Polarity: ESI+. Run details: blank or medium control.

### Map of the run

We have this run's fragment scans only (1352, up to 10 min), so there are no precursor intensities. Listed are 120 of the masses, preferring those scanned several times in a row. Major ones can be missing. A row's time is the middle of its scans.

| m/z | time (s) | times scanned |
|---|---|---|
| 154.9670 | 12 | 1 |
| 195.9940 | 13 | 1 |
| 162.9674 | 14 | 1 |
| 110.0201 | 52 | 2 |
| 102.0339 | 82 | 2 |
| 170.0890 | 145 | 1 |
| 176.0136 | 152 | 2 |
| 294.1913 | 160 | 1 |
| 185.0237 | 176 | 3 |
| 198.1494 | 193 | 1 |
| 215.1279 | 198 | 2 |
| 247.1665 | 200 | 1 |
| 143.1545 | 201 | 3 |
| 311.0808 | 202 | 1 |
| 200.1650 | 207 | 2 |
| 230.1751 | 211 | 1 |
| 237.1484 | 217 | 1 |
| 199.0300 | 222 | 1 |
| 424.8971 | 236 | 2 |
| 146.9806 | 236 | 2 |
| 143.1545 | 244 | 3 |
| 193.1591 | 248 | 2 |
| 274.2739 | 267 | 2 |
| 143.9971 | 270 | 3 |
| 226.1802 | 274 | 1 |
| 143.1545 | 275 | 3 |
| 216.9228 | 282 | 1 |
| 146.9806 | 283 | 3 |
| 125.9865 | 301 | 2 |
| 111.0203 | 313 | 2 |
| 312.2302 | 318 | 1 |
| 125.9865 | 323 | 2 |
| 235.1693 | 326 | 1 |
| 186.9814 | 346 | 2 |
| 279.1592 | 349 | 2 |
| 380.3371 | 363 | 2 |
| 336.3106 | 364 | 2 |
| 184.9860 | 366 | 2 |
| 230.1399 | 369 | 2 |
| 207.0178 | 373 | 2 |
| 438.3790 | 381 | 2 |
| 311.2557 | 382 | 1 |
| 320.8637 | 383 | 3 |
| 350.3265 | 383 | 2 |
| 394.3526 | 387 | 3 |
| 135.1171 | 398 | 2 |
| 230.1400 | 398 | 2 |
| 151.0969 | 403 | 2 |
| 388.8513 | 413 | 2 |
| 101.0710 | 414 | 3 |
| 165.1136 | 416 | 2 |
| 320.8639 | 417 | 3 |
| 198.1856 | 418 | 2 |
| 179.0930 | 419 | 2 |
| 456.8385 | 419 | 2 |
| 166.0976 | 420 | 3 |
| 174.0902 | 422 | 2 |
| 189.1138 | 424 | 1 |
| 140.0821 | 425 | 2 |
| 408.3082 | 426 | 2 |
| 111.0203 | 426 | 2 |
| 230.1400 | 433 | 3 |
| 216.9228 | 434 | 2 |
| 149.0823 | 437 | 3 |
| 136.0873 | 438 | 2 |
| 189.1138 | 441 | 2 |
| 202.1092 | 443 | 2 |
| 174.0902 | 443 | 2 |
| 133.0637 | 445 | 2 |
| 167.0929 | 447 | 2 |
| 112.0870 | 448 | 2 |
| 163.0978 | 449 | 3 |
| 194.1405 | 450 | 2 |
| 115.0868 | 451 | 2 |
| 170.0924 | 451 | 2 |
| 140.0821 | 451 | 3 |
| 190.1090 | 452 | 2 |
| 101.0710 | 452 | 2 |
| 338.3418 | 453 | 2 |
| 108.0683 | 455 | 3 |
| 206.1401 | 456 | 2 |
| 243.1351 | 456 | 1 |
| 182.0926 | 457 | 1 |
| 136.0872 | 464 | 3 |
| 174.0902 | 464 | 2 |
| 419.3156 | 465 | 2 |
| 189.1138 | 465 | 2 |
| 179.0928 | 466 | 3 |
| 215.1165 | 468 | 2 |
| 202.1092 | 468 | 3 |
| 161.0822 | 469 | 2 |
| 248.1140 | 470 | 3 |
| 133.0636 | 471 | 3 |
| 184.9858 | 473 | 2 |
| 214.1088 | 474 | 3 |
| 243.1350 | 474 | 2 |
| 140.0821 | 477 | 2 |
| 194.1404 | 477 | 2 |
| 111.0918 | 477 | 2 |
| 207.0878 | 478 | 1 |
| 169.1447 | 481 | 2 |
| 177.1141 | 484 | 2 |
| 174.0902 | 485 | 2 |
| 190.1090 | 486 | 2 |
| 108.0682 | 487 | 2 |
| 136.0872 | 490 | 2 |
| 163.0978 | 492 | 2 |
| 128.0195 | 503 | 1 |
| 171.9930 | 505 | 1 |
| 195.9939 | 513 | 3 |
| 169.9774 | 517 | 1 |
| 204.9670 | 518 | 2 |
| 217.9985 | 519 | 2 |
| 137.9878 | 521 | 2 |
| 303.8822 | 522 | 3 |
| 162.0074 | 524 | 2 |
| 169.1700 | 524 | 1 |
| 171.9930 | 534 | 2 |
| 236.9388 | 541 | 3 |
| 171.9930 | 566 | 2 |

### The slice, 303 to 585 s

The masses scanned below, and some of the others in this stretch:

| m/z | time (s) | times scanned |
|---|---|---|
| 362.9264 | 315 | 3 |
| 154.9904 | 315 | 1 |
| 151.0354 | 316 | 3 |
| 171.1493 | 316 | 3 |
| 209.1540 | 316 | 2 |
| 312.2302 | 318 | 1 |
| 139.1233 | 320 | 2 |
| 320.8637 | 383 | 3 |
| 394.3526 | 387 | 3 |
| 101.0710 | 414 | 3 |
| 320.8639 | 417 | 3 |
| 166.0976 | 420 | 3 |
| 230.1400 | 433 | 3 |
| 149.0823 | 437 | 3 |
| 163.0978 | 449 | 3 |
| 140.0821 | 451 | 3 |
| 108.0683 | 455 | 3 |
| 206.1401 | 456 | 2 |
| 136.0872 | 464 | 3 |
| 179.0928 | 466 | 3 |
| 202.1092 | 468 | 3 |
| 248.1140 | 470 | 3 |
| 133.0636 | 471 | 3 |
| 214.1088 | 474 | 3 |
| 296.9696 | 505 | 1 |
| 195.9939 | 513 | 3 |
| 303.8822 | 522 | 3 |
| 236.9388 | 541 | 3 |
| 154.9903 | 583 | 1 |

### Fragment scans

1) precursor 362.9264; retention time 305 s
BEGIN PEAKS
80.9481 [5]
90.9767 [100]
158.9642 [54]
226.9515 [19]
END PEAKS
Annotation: Reads as salt cluster ion. (p = 0.94)

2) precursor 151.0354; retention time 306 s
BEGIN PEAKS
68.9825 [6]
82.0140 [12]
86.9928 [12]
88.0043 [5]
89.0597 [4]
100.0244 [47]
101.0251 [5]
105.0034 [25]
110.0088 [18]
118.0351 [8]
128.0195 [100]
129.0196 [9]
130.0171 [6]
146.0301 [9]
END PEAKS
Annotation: Reads as magnesium adduct ion (MgC5H7N2O2+). (p = 0.79)

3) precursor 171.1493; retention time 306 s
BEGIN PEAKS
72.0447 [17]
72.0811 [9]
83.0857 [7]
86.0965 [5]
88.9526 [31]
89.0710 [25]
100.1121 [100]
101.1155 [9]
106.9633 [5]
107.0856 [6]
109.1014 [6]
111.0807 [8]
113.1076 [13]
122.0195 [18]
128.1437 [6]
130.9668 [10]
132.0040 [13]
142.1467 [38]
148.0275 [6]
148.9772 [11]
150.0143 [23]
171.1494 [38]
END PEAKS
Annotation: Peaks explained: 113.1076 C6H13N2+, 100.1121 C6H14N+, 89.0710 C3H9N2O+, 72.0447 C3H6NO+. C9H19N2O+; most likely C9H18N2O as [M+H]+. No structure assigned. (p = 0.84)

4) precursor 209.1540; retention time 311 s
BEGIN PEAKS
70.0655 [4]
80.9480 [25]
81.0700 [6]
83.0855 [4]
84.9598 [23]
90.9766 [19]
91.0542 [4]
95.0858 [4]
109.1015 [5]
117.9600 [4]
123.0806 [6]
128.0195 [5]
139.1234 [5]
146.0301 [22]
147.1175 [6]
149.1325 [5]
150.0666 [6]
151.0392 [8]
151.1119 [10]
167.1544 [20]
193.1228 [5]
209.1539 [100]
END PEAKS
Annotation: Neutral losses: C2H4O2 to 149.1325. Low-mass fragments fit 167.1544 C10H19N2+, 151.1119 C10H15O+, 147.1175 C11H15+, 123.0806 C8H11O+, 81.0700 C6H9+. No formula scored well. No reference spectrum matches.

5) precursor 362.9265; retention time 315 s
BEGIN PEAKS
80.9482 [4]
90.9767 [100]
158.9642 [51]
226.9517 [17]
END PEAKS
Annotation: Reads as salt cluster ion. (p = 0.94)

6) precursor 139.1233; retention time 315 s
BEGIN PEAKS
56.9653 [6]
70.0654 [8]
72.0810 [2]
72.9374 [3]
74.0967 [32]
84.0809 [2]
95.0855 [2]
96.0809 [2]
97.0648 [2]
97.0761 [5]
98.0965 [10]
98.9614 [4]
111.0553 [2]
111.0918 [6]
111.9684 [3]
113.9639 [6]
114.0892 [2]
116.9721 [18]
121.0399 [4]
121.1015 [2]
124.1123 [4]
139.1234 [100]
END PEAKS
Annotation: Neutral losses: C2H4 to 111.0918, C3H6 to 97.0761. Ion formula probably C8H15N2+. This spectrum alone may not be enough to confirm it. (p = 0.73)

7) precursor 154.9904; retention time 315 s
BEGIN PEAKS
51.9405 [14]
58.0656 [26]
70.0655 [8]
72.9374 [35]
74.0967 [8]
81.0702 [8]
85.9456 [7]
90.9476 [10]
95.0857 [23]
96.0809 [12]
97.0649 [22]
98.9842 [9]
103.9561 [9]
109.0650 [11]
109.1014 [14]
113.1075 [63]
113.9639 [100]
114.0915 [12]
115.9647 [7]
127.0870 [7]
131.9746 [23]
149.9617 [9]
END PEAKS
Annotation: Reads as iron adduct ion (FeC4H7N2O+). (p = 0.94)

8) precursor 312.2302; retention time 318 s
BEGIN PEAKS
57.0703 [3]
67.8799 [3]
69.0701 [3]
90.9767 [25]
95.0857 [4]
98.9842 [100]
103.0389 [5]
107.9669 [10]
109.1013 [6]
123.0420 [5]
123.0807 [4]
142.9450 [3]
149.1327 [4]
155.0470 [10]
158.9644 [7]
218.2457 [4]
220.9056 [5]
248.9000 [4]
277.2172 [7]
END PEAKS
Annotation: Assigned ions: 155.0470 C4H12O4P+, 109.1013 C8H13+, 98.9842 H4O4P+, 95.0857 C7H11+. C14H35NO4P+; most likely C14H31O4P as [M+NH4]+. No structure assigned. (p = 0.82).
Chance of each structure for C14H31O4P [M+NH4]+:
- dibutyl hexyl phosphate, CCCCCCOP(=O)(OCCCC)OCCCC 27%
- something else 73%

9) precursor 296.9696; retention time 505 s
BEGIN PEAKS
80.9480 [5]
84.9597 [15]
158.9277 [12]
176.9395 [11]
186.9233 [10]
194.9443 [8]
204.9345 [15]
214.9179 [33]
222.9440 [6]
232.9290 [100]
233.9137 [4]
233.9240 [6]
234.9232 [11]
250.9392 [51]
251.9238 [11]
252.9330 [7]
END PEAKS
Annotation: Reads as inorganic or metal-containing ion. (p = 0.80)

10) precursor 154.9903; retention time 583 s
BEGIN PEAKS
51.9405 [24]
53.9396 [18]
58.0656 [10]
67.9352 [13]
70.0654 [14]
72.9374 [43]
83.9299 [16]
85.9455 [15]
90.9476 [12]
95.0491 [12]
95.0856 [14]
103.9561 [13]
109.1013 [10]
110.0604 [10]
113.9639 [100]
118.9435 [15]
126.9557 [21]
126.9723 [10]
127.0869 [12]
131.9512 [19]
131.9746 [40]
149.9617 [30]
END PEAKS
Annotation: Reads as inorganic or metal-containing ion. (p = 0.80)

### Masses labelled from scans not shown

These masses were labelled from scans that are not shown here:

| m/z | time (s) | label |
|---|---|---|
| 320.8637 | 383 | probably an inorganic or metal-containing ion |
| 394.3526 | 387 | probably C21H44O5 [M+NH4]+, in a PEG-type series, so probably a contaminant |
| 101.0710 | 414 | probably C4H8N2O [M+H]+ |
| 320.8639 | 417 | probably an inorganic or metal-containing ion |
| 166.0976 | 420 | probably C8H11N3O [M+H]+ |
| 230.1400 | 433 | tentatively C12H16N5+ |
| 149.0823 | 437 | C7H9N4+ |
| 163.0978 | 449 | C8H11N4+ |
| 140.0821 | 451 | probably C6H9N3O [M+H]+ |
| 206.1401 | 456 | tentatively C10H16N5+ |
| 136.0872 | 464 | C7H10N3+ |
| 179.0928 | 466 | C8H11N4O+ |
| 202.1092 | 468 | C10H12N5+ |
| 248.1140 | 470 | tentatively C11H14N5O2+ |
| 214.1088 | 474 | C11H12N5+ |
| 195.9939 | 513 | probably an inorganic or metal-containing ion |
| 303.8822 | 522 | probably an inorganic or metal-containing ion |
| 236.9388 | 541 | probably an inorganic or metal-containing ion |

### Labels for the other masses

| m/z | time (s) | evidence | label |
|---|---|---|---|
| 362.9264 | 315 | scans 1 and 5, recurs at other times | probably a salt cluster ion (perhaps background, or a peak's tail) |
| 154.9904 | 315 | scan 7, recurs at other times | probably an iron adduct ion (perhaps background, or a peak's tail) |
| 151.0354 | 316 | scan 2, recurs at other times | probably a magnesium adduct ion (perhaps background, or a peak's tail) |
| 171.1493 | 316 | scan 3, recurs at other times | probably C9H18N2O [M+H]+ (perhaps background, or a peak's tail) |
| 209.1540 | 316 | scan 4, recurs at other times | not assigned (perhaps background, or a peak's tail) |
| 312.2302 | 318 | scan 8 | probably C14H31O4P [M+NH4]+ |
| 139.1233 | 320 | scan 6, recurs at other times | tentatively C8H15N2+ (perhaps background, or a peak's tail) |
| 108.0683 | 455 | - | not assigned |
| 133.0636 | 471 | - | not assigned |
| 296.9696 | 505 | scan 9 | probably an inorganic or metal-containing ion |
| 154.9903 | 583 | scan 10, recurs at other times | probably an inorganic or metal-containing ion (perhaps background, or a peak's tail) |